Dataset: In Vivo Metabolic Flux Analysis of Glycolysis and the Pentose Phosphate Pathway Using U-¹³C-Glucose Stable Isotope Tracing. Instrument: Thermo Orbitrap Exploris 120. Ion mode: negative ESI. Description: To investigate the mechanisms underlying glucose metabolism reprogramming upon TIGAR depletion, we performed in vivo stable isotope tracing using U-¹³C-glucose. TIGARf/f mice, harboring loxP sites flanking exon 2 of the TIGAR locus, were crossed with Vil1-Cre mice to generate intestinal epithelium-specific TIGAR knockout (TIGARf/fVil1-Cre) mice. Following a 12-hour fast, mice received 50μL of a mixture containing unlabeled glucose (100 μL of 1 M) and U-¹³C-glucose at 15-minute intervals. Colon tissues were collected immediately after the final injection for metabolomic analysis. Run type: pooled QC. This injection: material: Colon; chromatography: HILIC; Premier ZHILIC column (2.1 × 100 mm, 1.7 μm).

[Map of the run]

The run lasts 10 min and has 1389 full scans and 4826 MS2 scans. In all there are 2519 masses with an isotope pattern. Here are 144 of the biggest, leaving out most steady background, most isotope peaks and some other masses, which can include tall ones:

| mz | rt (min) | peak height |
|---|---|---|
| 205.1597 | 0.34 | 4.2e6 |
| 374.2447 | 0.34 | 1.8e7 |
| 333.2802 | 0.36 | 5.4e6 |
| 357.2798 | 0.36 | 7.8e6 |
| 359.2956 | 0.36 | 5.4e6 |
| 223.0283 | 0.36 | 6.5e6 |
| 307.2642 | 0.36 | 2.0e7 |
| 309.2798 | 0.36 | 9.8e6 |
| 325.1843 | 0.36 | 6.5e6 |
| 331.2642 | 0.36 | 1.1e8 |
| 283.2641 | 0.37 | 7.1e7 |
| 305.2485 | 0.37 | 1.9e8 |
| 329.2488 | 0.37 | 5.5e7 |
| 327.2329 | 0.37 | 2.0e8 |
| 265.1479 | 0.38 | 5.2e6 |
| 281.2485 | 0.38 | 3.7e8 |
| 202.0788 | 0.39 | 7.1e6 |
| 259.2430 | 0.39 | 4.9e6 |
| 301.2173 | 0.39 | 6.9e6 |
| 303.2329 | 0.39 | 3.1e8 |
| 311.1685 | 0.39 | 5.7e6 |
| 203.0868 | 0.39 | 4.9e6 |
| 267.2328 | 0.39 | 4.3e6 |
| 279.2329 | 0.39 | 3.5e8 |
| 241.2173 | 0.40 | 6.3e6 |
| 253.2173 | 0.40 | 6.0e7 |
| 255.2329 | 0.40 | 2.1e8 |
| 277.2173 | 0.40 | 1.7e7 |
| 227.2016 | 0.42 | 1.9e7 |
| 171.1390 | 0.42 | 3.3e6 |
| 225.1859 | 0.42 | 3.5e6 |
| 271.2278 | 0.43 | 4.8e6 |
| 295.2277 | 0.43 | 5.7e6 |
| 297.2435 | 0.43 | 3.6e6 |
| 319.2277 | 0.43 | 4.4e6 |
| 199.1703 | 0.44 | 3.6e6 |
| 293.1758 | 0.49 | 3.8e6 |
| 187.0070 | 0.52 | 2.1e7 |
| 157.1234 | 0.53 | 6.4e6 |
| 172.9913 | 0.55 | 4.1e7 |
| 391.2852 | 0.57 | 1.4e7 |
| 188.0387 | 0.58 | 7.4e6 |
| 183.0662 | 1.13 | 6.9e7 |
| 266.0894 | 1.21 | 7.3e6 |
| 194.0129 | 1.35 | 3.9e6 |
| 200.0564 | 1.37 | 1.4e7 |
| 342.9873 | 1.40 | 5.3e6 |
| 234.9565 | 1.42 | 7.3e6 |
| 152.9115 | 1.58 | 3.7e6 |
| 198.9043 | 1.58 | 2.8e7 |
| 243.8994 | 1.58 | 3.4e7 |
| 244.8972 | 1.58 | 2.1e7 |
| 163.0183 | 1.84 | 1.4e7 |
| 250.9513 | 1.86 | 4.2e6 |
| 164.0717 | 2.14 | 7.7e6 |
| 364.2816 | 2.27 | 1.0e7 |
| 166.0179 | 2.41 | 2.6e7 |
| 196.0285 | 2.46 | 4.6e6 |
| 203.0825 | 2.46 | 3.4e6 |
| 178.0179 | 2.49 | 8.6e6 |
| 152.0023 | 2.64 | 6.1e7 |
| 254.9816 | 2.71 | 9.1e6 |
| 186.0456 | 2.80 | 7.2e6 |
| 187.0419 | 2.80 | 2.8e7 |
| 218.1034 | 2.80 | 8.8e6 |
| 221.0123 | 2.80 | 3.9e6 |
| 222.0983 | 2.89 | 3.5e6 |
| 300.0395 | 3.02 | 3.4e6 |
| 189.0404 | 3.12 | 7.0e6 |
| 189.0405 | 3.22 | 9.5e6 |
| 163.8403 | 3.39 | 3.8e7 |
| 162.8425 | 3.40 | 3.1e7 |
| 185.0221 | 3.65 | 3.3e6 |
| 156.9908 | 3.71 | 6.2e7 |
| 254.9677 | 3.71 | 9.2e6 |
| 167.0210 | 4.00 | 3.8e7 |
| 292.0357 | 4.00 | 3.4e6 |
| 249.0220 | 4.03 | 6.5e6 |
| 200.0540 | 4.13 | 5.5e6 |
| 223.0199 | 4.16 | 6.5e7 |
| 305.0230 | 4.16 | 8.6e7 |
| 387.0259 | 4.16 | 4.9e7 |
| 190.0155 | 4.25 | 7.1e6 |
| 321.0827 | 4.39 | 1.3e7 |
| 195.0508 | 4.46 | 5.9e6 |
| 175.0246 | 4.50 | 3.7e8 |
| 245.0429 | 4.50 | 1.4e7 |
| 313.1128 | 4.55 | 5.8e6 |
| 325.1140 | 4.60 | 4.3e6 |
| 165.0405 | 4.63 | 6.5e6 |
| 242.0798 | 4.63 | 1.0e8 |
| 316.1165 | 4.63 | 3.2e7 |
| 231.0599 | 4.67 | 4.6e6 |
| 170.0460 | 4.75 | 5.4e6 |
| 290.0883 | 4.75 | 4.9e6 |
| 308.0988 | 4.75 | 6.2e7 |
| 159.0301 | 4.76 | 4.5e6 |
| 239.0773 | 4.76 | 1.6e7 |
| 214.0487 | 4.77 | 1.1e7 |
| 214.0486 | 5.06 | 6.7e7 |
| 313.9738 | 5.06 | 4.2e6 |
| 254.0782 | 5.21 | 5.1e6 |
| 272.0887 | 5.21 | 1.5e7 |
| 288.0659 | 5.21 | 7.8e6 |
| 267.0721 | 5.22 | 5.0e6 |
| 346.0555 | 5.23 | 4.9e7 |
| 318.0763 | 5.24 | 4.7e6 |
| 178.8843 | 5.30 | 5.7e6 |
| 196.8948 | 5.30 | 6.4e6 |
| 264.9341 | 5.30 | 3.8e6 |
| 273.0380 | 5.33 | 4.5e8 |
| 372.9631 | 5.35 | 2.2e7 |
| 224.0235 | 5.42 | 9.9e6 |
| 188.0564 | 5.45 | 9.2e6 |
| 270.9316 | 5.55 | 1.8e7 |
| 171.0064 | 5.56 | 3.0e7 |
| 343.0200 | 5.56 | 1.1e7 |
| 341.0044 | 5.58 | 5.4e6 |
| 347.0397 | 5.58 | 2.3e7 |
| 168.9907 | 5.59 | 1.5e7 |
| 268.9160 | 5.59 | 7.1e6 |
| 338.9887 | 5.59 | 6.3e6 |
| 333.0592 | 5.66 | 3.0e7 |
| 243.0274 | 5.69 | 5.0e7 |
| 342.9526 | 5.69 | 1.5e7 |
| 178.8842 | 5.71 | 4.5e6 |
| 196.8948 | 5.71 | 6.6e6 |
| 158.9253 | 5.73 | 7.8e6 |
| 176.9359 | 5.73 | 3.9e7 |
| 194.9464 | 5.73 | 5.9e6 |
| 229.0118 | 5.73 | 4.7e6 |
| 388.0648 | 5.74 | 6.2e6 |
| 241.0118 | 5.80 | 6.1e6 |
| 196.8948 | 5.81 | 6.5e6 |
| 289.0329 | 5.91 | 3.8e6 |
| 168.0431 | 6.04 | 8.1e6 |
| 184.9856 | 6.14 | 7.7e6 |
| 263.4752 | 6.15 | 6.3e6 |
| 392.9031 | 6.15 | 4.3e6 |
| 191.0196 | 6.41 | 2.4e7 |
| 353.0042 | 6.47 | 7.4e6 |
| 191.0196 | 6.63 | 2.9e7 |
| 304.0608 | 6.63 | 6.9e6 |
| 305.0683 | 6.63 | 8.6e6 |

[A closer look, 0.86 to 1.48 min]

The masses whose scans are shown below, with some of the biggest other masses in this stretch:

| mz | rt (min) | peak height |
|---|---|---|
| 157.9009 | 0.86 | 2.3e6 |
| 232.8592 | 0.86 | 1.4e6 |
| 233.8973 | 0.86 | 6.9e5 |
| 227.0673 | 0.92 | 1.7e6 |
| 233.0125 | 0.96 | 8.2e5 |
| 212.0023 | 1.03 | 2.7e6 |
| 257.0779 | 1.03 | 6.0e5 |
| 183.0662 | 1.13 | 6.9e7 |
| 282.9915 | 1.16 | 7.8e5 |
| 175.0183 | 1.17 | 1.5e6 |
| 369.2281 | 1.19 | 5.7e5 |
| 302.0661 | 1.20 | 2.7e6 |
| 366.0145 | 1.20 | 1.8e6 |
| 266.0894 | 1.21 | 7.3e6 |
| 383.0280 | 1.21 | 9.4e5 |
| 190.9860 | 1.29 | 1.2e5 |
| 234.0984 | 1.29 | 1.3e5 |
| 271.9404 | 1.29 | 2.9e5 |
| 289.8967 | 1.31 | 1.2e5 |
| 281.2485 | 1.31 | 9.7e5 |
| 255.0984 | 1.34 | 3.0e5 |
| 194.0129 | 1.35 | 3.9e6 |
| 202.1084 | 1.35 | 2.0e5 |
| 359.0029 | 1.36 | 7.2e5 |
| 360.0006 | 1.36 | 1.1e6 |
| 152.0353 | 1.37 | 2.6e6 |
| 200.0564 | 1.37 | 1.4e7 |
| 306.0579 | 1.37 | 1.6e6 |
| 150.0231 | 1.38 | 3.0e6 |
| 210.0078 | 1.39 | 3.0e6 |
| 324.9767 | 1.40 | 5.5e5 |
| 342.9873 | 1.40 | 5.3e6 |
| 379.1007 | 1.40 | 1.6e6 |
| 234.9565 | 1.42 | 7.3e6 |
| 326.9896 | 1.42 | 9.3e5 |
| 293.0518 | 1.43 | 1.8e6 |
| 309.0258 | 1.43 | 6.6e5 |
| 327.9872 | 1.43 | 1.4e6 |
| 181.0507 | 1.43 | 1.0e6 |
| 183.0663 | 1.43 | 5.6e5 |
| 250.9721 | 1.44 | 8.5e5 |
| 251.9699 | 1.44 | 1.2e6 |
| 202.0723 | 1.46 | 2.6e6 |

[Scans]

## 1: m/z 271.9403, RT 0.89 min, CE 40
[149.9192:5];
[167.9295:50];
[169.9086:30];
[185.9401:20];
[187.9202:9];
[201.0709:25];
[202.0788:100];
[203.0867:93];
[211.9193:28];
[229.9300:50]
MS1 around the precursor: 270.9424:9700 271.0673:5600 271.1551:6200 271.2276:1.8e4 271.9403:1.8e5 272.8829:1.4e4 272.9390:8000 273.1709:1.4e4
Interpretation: Precursor loses C2H2O to 229.9300, C2H4O2 to 211.9193, C3H2O3 to 185.9401.

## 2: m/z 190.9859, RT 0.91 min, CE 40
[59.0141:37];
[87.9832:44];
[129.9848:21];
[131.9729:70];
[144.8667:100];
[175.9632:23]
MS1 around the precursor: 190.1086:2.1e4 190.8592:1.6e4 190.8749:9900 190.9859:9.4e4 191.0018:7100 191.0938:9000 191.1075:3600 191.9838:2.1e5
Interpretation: Likely inorganic or metal-containing ion. Confidence 0.80.

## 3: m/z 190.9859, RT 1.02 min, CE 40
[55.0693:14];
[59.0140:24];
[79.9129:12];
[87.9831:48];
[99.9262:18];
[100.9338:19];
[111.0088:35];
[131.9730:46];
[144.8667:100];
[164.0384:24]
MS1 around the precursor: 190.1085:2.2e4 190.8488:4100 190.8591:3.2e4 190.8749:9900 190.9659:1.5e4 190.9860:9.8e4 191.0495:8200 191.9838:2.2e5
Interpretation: Likely inorganic or metal-containing ion. Confidence 0.80.

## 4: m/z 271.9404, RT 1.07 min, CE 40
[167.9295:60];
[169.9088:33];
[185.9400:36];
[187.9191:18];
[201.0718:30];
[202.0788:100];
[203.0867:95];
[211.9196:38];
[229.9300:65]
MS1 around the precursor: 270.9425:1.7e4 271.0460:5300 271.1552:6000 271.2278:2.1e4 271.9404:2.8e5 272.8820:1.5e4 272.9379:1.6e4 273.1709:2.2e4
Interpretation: Precursor loses C2H2O to 229.9300, C2H4O2 to 211.9196, C3H2O3 to 185.9400.

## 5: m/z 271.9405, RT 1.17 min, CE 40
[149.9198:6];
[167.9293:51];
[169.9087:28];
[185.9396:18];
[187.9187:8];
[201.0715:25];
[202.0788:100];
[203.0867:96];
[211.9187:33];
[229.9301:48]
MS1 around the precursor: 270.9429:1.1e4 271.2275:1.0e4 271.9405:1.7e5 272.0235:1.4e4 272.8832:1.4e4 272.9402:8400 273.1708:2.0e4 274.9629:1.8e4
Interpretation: Precursor loses C2H2O to 229.9301, C2H4O2 to 211.9187, C3H2O3 to 185.9396.

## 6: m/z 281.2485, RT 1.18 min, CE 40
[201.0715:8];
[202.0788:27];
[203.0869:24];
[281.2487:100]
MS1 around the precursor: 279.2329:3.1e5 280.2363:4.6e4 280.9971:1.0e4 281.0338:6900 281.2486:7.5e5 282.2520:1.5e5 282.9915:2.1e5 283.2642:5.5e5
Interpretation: The ion is C18H33O2-.

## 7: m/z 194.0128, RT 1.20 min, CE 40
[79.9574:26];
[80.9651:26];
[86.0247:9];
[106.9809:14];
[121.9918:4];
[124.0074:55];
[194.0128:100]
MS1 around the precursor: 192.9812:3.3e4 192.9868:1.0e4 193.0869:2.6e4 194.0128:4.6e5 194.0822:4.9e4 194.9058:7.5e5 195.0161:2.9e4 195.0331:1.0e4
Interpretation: C5H8NO5S-; most likely C5H9NO5S as [M-H]-. No structure assigned. Confidence 0.93. Likely class: Organic sulfonic acids and derivatives.
Peak assignments:
194.0128 C5H8NO5S- (precursor)
124.0074 C2H6NO3S- (loss of C3H2O2)
121.9918 C2H4NO3S- (loss of C3H4O2)
106.9809 C2H3O3S- (loss of C3H5NO2)
86.0247 C3H4NO2- (loss of C2H4O3S)
80.9651 HO3S- (loss of C5H7NO2)
Chance of each structure for C5H9NO5S [M-H]-:
2-(2-oxopropanoylamino)ethanesulfonic acid, CC(=O)C(=O)NCCS(=O)(=O)O (in silico), p=0.22
none of these, p=0.78

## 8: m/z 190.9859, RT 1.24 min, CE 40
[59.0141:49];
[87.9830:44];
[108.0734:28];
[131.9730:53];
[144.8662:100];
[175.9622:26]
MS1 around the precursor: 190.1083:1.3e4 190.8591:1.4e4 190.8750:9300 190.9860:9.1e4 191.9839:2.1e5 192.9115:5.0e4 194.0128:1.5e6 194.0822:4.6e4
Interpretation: Likely inorganic or metal-containing ion. Confidence 0.80.

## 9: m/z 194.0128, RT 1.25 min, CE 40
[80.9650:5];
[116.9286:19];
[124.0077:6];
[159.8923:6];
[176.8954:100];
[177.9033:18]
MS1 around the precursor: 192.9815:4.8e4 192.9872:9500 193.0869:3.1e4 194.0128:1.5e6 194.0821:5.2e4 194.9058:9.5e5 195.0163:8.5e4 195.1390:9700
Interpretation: The ion is C5H8NO5S-. A better scan would help confirm this. Some main peaks are unassigned, so the spectrum may be mixed.

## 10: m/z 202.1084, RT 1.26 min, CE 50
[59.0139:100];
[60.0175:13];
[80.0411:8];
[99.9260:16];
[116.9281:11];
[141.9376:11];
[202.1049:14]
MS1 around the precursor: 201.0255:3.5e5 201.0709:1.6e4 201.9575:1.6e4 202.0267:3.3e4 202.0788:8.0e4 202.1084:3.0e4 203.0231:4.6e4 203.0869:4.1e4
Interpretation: The ion is C9H16NO4-. A better scan would help confirm this. Confidence 0.93. The spectrum may be mixed.
Peak assignments:
59.0139 C2H3O2- (loss of C7H13NO2)

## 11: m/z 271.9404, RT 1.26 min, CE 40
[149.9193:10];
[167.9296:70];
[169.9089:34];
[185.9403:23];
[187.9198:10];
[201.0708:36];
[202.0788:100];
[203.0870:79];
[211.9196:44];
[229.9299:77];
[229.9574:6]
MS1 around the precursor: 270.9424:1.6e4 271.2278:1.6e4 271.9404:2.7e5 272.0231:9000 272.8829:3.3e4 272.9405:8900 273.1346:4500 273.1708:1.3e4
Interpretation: Precursor loses C2H2O to 229.9299, C2H4O2 to 211.9196, C3H2O3 to 185.9403.

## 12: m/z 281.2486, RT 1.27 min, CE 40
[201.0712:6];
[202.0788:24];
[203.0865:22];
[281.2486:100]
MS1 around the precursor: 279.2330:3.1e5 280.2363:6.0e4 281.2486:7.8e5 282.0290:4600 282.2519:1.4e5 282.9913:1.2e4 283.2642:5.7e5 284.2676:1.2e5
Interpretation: The ion is C18H33O2-.

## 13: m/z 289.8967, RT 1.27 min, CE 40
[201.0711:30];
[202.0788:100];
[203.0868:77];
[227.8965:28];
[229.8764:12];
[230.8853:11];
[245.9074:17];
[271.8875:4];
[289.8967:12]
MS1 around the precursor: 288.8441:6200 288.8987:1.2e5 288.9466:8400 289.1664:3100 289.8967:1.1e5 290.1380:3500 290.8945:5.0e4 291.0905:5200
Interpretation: Precursor loses CO2 to 245.9074, C2H4O2 to 229.8764.

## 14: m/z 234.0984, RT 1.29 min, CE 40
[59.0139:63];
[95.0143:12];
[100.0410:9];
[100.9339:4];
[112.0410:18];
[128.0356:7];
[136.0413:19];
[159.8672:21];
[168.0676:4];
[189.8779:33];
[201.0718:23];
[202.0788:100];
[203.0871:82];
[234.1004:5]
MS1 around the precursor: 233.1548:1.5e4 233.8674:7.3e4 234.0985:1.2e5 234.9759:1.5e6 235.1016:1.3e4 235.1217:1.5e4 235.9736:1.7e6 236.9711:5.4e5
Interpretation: Low-mass fragments fit 128.0356 C5H6NO3-, 100.0410 C4H6NO2-, 59.0139 C2H3O2-.

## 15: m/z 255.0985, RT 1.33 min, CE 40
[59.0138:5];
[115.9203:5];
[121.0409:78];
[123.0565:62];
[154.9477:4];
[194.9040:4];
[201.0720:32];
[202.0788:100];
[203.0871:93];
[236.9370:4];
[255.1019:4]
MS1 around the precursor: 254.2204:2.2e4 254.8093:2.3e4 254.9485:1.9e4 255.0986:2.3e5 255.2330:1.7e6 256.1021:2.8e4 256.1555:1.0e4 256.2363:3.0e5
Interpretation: Tentative composition C11H15N2O5-. The spectrum may be mixed.

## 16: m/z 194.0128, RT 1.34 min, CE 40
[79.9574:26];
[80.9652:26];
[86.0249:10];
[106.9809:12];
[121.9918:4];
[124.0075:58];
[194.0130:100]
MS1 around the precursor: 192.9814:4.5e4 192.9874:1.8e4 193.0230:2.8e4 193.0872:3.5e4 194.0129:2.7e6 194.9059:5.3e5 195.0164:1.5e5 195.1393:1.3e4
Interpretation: C5H8NO5S-; most likely C5H9NO5S as [M-H]-. No structure assigned. Confidence 0.93. Likely class: Organic sulfonic acids and derivatives.
Peak assignments:
194.0130 C5H8NO5S- (precursor)
124.0075 C2H6NO3S- (loss of C3H2O2)
121.9918 C2H4NO3S- (loss of C3H4O2)
106.9809 C2H3O3S- (loss of C3H5NO2)
86.0249 C3H4NO2- (loss of C2H4O3S)
80.9652 HO3S- (loss of C5H7NO2)
Chance of each structure for C5H9NO5S [M-H]-:
2-(2-oxopropanoylamino)ethanesulfonic acid, CC(=O)C(=O)NCCS(=O)(=O)O (in silico), p=0.22
none of these, p=0.78

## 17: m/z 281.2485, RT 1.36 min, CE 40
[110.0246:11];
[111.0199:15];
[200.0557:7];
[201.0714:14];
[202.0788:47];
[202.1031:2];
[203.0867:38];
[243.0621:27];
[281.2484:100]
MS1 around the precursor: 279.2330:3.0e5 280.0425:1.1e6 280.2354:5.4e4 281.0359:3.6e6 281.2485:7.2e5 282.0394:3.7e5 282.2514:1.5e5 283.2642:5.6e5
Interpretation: The ion is C18H33O2-. Some main peaks are unassigned, so the spectrum may be mixed. The spectrum may be mixed.

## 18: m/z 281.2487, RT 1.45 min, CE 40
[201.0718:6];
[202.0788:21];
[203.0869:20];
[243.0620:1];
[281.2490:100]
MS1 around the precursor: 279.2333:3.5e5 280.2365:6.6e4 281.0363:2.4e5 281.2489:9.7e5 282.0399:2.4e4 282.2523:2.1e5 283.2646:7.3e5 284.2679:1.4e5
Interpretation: The ion is C18H33O2-.

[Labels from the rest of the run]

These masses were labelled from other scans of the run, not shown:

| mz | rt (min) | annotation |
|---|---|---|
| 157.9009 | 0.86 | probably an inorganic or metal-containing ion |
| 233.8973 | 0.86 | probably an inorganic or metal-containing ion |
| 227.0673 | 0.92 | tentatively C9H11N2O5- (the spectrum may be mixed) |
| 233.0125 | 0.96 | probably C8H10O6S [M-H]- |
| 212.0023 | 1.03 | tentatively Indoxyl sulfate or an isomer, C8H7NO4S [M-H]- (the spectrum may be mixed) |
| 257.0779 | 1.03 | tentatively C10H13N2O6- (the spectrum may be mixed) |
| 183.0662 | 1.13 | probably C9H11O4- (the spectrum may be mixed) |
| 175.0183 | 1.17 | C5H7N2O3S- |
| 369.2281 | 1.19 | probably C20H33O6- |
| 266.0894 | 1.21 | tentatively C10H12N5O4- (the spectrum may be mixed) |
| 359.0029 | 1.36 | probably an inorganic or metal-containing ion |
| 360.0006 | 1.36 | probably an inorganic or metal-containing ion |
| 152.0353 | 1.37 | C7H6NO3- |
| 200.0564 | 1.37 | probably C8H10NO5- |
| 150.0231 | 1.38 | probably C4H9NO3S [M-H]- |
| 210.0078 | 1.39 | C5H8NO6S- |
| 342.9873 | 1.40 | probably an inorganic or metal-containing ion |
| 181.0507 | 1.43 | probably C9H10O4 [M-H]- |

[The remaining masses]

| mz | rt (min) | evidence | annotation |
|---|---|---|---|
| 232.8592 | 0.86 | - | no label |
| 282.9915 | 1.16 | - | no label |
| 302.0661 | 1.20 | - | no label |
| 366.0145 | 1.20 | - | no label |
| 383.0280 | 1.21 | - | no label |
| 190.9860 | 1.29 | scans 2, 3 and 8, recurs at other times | probably an inorganic or metal-containing ion (perhaps background, or a peak's tail) |
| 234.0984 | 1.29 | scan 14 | no label |
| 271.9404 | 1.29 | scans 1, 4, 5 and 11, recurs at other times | no label (perhaps background, or a peak's tail) |
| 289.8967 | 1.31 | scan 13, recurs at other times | no label (perhaps background, or a peak's tail) |
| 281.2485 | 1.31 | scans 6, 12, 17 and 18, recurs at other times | probably C18H33O2- (perhaps background, or a peak's tail) |
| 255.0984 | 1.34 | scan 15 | tentatively C11H15N2O5- (the spectrum may be mixed) |
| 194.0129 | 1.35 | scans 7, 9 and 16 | probably C5H9NO5S [M-H]- |
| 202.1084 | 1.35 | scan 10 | probably C9H16NO4- (the spectrum may be mixed) |
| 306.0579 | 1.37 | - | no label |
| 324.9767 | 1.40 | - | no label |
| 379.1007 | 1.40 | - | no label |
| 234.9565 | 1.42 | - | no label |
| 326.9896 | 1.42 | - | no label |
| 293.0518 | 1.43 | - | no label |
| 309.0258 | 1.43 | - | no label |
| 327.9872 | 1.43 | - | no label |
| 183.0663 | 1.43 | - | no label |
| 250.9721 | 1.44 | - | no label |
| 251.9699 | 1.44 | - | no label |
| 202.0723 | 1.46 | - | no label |